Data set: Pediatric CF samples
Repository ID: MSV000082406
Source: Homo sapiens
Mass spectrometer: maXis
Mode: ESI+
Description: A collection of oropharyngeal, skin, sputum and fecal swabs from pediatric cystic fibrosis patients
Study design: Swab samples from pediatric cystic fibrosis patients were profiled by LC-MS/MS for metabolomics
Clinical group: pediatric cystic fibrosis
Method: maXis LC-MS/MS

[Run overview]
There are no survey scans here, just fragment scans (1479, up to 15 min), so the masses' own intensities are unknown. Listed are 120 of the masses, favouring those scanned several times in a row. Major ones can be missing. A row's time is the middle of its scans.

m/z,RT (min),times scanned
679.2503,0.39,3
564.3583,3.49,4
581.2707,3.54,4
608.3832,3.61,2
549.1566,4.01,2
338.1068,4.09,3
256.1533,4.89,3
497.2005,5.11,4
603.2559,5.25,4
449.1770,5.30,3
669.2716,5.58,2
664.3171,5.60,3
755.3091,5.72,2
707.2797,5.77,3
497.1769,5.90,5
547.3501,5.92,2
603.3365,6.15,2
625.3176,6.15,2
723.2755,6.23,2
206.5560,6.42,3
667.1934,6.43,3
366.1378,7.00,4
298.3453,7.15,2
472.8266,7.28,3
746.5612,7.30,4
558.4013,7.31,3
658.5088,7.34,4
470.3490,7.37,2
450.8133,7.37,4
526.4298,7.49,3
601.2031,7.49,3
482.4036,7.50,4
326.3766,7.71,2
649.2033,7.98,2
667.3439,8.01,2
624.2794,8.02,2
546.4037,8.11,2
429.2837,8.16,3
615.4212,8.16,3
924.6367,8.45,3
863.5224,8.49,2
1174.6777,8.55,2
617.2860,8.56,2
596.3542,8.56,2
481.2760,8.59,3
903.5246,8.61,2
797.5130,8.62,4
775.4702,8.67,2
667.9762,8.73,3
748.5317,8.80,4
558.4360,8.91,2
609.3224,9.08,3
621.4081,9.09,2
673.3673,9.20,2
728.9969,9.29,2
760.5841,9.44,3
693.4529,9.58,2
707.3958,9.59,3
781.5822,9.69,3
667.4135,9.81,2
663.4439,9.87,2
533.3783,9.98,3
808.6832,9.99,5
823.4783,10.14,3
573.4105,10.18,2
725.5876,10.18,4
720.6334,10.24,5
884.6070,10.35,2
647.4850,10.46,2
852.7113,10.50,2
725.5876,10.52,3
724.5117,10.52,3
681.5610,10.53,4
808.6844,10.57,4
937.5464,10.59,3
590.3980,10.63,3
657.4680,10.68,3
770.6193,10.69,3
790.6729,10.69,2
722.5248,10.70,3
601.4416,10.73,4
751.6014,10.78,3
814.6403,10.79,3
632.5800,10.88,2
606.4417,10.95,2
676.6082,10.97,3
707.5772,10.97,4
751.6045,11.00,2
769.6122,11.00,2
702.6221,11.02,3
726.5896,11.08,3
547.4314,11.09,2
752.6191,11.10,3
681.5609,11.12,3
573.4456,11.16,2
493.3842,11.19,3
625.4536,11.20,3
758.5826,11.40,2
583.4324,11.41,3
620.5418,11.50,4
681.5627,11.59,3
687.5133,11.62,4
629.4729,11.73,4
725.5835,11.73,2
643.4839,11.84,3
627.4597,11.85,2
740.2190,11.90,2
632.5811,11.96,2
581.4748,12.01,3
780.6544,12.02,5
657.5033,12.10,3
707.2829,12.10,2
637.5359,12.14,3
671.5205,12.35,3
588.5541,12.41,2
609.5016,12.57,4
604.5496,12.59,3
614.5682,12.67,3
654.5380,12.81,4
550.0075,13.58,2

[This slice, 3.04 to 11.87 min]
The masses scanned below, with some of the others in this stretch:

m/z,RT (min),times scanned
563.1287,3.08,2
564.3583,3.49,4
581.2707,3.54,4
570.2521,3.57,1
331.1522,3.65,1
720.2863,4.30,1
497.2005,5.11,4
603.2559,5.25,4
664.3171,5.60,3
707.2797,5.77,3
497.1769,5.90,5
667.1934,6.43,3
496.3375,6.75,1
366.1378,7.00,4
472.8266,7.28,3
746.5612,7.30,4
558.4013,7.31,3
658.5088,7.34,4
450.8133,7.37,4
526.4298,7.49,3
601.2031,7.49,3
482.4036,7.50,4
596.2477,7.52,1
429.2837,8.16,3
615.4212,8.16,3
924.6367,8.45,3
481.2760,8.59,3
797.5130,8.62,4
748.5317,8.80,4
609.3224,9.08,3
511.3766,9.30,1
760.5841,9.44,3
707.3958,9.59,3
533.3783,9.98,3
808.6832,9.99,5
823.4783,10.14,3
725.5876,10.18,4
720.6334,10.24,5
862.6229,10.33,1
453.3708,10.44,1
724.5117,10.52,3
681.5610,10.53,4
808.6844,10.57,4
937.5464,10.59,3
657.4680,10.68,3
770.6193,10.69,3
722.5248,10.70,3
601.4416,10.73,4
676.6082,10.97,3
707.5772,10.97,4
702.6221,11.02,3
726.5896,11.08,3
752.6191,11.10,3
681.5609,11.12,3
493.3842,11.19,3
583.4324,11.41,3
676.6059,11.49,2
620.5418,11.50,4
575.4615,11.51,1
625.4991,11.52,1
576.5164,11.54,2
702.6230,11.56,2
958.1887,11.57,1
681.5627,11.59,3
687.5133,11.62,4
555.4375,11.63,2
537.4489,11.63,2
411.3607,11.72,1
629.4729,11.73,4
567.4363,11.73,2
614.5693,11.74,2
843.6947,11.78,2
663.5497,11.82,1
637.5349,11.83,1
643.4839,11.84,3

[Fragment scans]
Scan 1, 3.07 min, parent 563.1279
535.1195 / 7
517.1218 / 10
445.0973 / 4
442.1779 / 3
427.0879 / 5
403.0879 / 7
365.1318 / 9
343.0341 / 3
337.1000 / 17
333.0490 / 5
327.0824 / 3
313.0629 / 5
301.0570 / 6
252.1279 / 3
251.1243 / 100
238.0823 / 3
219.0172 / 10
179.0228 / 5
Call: Neutral losses: CH2O2 to 517.1218. Ranked ion formulas (unconfirmed): C28H23N2O11+ 0.57. Top candidate: [M+H]+ of C28H22N2O11. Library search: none.

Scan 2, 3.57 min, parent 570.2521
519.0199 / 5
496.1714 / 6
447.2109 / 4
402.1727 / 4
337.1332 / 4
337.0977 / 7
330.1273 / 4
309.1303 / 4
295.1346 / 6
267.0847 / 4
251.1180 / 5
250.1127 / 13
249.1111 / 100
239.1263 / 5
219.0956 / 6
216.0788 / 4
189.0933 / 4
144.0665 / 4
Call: Likely formula C27H36O12 ([M+NH4]+, ion C27H40NO12+). Estimated probability 0.92. Class: Lignan glycosides.
Ranked candidates for C27H36O12 [M+NH4]+:
  Lyoniside, COc1cc(C2c3c(cc(OC)c(O)c3OC)CC(CO)C2COC2OCC(O)C(O)C2O)cc(OC)c1O, p=18%
  COc1cc(C2c3c(cc(OC)c(O)c3OC)CC(CO)C2COC2OC(CO)C(O)C(O)C2O)ccc1O, p=5%
  COc1cc(C2c3c(cc(OC)c(OC4OCC(O)C(O)C4O)c3OC)CC(CO)C2CO)cc(OC)c1O, p=4%
  something else, p=73%
Peak formulas, by exact mass:
  239.1263: C13H19O4+
  249.1111: C14H17O4+
  267.0847: C13H15O6+

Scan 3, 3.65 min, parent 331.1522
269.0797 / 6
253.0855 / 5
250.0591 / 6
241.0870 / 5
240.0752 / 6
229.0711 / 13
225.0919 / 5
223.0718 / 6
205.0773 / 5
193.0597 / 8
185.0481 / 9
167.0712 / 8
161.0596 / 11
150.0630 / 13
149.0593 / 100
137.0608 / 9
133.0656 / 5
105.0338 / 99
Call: Likely formula C19H22O5 ([M+H]+, ion C19H23O5+). Estimated probability 0.95.
Ranked candidates for C19H22O5 [M+H]+:
  2-[2-(2-phenoxyethoxy)ethoxy]ethyl benzoate, O=C(OCCOCCOCCOc1ccccc1)c1ccccc1, p=38%
  something else, p=62%
Peak formulas, by exact mass:
  105.0338: C7H5O+
  149.0593: C9H9O2+ (loss of C10H14O3)
  161.0596: C10H9O2+ (loss of C9H14O3)
  253.0855: C16H13O3+
  269.0797: C16H13O4+

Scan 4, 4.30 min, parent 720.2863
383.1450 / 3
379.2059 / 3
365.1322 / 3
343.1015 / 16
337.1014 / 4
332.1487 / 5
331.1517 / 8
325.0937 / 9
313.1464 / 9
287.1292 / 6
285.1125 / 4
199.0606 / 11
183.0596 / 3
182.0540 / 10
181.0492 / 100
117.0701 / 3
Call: Likely formula C35H42O15 ([M+NH4]+, ion C35H46NO15+). Estimated probability 0.94.
Ranked candidates for C35H42O15 [M+NH4]+:
  COc1cc(C2Oc3c(OC)cc(CCCO)cc3C2COC2OC(COC(=O)c3cc(OC)c(O)c(OC)c3)C(O)C(O)C2O)ccc1O (in silico), p=15%
  COc1cc(C2Oc3c(OC)cc(CCCO)cc3C2CO)ccc1OC1OC(COC(=O)c2cc(OC)c(O)c(OC)c2)C(O)C(O)C1O (in silico), p=6%
  something else, p=79%
Peak formulas, by exact mass:
  181.0492: C9H9O4+
  199.0606: C9H11O5+
  331.1517: C19H23O5+
  332.1487: C18H22NO5+
  343.1015: C15H19O9+

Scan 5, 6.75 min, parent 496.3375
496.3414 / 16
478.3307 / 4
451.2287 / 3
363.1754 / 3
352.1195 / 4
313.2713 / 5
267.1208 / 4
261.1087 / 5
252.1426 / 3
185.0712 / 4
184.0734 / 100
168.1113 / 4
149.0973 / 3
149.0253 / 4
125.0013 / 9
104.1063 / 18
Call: Lipid: LPC 16:0 (C24H50NO7P, [M+H]+).
Peak formulas, by exact mass:
  104.1063: C5H14NO+
  184.0734: C5H15NO4P+
  261.1087: C8H22O7P+
  313.2713: C19H37O3+ (loss of C5H14NO4P)
  496.3414: C24H51NO7P+ precursor

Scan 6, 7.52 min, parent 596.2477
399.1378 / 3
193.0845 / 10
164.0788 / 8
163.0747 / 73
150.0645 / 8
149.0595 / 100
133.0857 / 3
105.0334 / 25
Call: Likely formula C32H34O10 ([M+NH4]+, ion C32H38NO10+). Estimated probability 0.90.
Peak formulas, by exact mass:
  105.0334: C7H5O+
  149.0595: C9H9O2+
  163.0747: C10H11O2+
  193.0845: C11H13O3+

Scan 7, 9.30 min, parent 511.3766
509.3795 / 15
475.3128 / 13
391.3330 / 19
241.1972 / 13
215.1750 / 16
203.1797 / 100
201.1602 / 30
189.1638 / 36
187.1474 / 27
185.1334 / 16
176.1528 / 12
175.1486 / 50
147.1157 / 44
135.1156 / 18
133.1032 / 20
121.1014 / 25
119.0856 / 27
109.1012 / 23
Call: Ion formula C33H51O4+; adduct and structure open. Estimated probability 1.00. Class: Prenol lipids.
Peak formulas, by exact mass:
  109.1012: C8H13+
  119.0856: C9H11+
  121.1014: C9H13+
  135.1156: C10H15+
  147.1157: C11H15+
  187.1474: C14H19+
  189.1638: C14H21+
  203.1797: C15H23+
  391.3330: C29H43+ (loss of C4H8O4)

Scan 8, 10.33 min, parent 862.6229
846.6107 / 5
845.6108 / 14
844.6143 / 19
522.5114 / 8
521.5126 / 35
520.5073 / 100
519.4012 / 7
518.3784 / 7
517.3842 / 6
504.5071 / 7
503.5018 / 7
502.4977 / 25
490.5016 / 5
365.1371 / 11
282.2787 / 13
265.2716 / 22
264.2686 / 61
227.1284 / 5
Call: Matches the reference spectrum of Hex2Cer 18:1;O2/16:0: C46H87NO13, ion [M+H]+.
Peak formulas, by exact mass:
  264.2686: C18H34N+
  282.2787: C18H36NO+
  502.4977: C34H64NO+
  520.5073: C34H66NO2+
  844.6143: C46H86NO12+ (loss of H2O)

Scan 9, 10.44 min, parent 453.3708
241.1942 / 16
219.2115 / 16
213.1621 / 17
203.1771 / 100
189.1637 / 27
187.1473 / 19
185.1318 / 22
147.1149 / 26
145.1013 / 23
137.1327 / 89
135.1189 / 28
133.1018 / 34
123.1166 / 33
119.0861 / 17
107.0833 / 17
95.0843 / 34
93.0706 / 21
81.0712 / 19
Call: Low-mass fragments fit 145.1013 C11H13+, 137.1327 C10H17+, 123.1166 C9H15+. No formula scored well. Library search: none.

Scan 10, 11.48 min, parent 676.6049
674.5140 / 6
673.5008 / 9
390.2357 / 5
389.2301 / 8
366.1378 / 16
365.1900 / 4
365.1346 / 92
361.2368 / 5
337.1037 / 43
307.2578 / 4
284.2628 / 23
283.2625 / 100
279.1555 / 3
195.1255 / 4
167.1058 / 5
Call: Likely CCCCCCCCCCCCCCCC(=O)OCCOCCOCCOCCOCCOCCCCCCCCCCCCC or a close isomer (C39H78O7, [M+NH4]+).

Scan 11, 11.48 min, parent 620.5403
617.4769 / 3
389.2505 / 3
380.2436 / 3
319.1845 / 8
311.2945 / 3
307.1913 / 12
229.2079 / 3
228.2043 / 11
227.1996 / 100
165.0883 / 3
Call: Tentatively CCCCCCCCCCCCCOCCOCCOCCOCCOCCOC(=O)CCCCCCCCCCC or a related isomer (C35H70O7, [M+NH4]+). Estimated probability 0.56.
Peak formulas, by exact mass:
  227.1996: C14H27O2+

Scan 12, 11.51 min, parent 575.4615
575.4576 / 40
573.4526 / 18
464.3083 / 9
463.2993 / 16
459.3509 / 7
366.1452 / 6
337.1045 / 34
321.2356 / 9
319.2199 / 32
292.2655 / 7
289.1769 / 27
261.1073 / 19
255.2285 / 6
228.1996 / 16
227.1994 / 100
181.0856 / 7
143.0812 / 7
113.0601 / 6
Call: Low-mass fragments fit 143.0812 C6H11N2O2+, 113.0601 C6H9O2+. No formula scored well. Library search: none.

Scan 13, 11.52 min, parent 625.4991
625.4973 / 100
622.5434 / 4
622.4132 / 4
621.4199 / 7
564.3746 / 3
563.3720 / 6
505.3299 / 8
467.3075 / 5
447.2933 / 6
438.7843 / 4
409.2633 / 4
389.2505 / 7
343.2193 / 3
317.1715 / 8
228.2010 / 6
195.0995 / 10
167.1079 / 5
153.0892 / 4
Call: Appears at about the same time as scan 11, and together they fit one molecule, C35H70O7, as [M+NH4]+ there and [M+Na]+ here. So this ion is probably C35H70NaO7+.

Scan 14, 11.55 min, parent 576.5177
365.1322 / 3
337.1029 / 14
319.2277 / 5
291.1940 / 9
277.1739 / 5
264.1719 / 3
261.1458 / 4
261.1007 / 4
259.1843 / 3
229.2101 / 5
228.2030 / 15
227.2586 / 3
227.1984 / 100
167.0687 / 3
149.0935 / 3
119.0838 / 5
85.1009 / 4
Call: Likely formula C33H66O6 ([M+NH4]+, ion C33H70NO6+).

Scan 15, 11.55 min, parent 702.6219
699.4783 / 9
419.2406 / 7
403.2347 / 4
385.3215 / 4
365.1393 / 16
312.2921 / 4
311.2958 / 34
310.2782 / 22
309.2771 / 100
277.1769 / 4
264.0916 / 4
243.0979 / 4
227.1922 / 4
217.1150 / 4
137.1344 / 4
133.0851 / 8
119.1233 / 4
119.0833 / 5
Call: Ion formula probably C41H84NO7+. Another ion of the same compound would help confirm this. Estimated probability 0.69.
Peak formulas, by exact mass:
  309.2771: C20H37O2+

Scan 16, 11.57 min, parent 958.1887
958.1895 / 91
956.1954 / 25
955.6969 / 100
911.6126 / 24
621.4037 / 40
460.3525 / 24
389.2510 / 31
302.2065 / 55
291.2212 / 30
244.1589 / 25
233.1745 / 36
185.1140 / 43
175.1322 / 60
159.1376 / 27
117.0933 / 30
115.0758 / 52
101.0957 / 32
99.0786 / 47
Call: Low-mass fragments fit 159.1376 C9H19O2+, 115.0758 C6H11O2+. No formula scored well. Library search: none.

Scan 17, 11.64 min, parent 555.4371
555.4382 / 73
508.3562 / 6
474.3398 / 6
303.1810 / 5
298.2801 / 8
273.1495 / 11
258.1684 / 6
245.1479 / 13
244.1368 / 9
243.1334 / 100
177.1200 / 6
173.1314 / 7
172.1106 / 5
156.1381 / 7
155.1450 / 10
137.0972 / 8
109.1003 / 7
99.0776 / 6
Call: Ion formula probably C31H59N2O6+. This scan alone may not settle the call. Estimated probability 0.73.
Ranked candidates for C31H58N2O6 [M+H]+:
  CCCCCCCCCCCCCCCC(=O)NC(CCC(=O)NCCCCCC(=O)O)C(=O)OC(C)(C)C, p=13%
  CCCCCCCCCCCCCCCC(=O)NC(CCC(=O)NC(CCCC)C(=O)O)C(=O)OC(C)(C)C, p=11%
  something else, p=76%
Peak formulas, by exact mass:
  109.1003: C8H13+
  156.1381: C9H18NO+
  172.1106: C12H14N+
  173.1314: C13H17+
  243.1334: C11H19N2O4+
  245.1479: C11H21N2O4+
  258.1684: C13H24NO4+
  555.4382: C31H59N2O6+ precursor

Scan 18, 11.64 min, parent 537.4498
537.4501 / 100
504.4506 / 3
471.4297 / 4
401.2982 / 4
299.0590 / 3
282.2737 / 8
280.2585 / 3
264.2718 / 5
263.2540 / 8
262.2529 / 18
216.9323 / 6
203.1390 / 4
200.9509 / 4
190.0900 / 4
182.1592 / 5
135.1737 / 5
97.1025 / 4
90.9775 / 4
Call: Ion formula probably C31H62NaO5+. Another ion of the same compound would help confirm this.

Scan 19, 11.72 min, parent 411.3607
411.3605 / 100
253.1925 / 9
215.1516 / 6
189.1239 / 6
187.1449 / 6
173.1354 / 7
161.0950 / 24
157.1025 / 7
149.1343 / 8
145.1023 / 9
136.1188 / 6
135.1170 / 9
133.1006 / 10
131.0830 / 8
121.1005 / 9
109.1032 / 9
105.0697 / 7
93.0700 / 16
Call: Ion formula probably C29H47O+.

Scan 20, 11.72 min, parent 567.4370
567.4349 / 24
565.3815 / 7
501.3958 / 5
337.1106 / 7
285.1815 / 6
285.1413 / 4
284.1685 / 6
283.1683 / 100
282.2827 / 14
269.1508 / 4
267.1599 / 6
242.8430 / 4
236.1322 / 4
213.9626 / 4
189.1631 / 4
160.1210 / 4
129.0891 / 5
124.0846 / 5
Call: Ion formula probably C37H59O4+. This scan alone may not settle the call. Estimated probability 0.69.
Peak formulas, by exact mass:
  283.1683: C19H23O2+
  567.4349: C37H59O4+ precursor

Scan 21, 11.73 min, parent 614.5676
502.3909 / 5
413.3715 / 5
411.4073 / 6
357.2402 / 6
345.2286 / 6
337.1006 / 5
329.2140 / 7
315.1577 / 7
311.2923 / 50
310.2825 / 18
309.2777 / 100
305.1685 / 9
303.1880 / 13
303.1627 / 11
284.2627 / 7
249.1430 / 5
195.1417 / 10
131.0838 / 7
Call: Likely formula C37H72O5 ([M+NH4]+, ion C37H76NO5+). This scan alone may not settle the call. Estimated probability 0.78.
Peak formulas, by exact mass:
  309.2777: C20H37O2+
  311.2923: C20H39O2+

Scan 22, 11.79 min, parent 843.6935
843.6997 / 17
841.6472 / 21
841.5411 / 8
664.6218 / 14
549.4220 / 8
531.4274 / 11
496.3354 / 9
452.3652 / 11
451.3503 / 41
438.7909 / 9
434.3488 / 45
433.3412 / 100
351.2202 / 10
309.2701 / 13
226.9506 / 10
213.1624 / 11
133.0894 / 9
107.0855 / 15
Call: Ion formula probably C58H92NaO2+. This scan alone may not settle the call. Estimated probability 0.83.
Peak formulas, by exact mass:
  107.0855: C8H11+
  213.1624: C16H21+
  433.3412: C29H46NaO+
  434.3488: C29H47NaO+•
  452.3652: C31H48O2+•
  843.6997: C58H92NaO2+ precursor

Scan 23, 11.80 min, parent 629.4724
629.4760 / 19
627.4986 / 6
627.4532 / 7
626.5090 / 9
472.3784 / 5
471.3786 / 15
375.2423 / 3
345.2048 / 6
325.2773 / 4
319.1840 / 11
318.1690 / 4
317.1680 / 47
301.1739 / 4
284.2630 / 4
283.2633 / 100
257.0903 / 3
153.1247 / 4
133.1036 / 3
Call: Ion formula probably C39H65O6+. This scan alone may not settle the call. Estimated probability 0.80.
Peak formulas, by exact mass:
  283.2633: C18H35O2+
  345.2048: C21H29O4+
  629.4760: C39H65O6+ precursor

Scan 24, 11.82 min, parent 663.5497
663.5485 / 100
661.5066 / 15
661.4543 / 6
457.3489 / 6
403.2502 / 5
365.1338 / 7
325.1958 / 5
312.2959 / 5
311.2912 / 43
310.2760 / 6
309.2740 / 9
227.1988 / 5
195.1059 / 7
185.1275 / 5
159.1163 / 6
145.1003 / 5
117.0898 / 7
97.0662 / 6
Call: Low-mass fragments fit 159.1163 C12H15+, 145.1003 C11H13+. No formula scored well. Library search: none.

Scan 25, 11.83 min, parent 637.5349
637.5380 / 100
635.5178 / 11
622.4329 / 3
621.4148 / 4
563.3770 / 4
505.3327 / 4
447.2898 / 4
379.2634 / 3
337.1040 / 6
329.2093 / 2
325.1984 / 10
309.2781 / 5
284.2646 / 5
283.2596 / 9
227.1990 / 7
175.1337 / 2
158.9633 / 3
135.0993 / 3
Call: Ion formula probably C39H73O6+. This scan alone may not settle the call.

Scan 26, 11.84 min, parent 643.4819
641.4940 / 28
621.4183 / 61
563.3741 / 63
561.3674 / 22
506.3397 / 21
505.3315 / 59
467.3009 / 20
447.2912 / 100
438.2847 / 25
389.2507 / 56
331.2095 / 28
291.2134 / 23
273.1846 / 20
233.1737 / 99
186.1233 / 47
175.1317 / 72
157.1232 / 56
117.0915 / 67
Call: Low-mass fragments fit 117.0915 C6H13O2+. No formula scored well. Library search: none.

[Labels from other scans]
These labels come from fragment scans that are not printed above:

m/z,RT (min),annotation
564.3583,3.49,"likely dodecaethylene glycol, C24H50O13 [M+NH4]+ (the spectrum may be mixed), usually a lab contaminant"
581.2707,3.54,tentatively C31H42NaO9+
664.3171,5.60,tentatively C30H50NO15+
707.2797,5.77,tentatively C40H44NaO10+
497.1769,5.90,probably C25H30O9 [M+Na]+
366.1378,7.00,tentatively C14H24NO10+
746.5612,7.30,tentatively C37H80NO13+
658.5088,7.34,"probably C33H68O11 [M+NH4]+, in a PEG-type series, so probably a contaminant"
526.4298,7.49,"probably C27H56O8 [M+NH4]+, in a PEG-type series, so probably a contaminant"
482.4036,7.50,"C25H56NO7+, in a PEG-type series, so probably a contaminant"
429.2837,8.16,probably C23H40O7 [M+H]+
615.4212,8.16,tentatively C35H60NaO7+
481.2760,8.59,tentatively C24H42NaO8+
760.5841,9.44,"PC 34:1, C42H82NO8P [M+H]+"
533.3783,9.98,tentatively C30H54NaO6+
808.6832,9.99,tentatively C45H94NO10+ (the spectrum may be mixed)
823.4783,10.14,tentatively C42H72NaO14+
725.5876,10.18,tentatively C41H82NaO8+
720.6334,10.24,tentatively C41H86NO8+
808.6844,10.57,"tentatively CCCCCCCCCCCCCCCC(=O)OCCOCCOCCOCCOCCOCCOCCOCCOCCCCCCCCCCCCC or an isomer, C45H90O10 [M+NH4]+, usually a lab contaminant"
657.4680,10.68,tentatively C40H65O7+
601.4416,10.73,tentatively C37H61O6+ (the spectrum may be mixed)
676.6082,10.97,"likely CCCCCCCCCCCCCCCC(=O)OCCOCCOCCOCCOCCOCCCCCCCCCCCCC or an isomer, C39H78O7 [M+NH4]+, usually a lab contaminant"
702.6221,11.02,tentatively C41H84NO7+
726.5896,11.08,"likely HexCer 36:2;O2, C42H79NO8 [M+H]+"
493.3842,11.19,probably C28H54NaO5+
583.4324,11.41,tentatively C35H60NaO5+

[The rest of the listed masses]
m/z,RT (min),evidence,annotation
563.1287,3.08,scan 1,unknown
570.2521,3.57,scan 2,probably C27H36O12 [M+NH4]+
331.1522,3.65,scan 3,probably C19H22O5 [M+H]+
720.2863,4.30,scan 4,probably C35H42O15 [M+NH4]+
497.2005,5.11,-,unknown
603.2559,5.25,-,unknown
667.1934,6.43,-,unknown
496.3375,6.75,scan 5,"LPC 16:0, C24H50NO7P [M+H]+"
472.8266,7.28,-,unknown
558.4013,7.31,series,"likely a PEG-type polymer or detergent, one of a series with steps of C2H4O"
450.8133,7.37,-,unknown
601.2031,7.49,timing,probably [M+Na]+ of the molecule that gives 596.2477 (C32H34O10)
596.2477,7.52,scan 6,probably C32H34O10 [M+NH4]+
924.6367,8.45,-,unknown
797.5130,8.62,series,"likely a PEG-type polymer or detergent, one of a series with steps of C2H4O"
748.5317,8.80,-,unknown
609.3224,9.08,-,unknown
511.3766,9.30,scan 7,C33H51O4+
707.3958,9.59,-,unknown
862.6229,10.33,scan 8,"putatively Hex2Cer 18:1;O2/16:0, C46H87NO13 [M+H]+"
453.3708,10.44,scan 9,unknown
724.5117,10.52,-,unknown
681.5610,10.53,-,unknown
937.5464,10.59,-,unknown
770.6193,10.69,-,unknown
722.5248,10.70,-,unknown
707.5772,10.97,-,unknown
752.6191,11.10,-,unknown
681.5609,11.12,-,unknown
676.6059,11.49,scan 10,"likely CCCCCCCCCCCCCCCC(=O)OCCOCCOCCOCCOCCOCCCCCCCCCCCCC or an isomer, C39H78O7 [M+NH4]+, usually a lab contaminant"
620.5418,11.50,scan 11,"tentatively CCCCCCCCCCCCCOCCOCCOCCOCCOCCOC(=O)CCCCCCCCCCC or an isomer, C35H70O7 [M+NH4]+, usually a lab contaminant"
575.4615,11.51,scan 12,unknown
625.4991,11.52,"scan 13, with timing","probably [M+Na]+ of the molecule that gives 620.5418 (C35H70O7), usually a lab contaminant"
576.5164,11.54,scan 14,probably C33H66O6 [M+NH4]+
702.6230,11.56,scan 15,tentatively C41H84NO7+
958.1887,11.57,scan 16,unknown
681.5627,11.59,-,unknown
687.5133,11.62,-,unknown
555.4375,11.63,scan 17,tentatively C31H59N2O6+
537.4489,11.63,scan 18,tentatively C31H62NaO5+
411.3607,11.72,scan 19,tentatively C29H47O+
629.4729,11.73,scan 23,tentatively C39H65O6+
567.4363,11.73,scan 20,tentatively C37H59O4+
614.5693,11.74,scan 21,probably C37H72O5 [M+NH4]+
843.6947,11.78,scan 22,tentatively C58H92NaO2+
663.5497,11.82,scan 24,unknown
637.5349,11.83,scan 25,tentatively C39H73O6+
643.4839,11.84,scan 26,unknown

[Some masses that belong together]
- At 7.52 min, 2 masses probably come from one molecule, C32H34O10: 596.2477 [M+NH4]+ and 601.2031 [M+Na]+.
- At 11.50 min, 2 masses probably come from one molecule, tentatively CCCCCCCCCCCCCOCCOCCOCCOCCOCCOC(=O)CCCCCCCCCCC or an isomer (C35H70O7), usually a lab contaminant: 620.5418 [M+NH4]+ and 625.4991 [M+Na]+.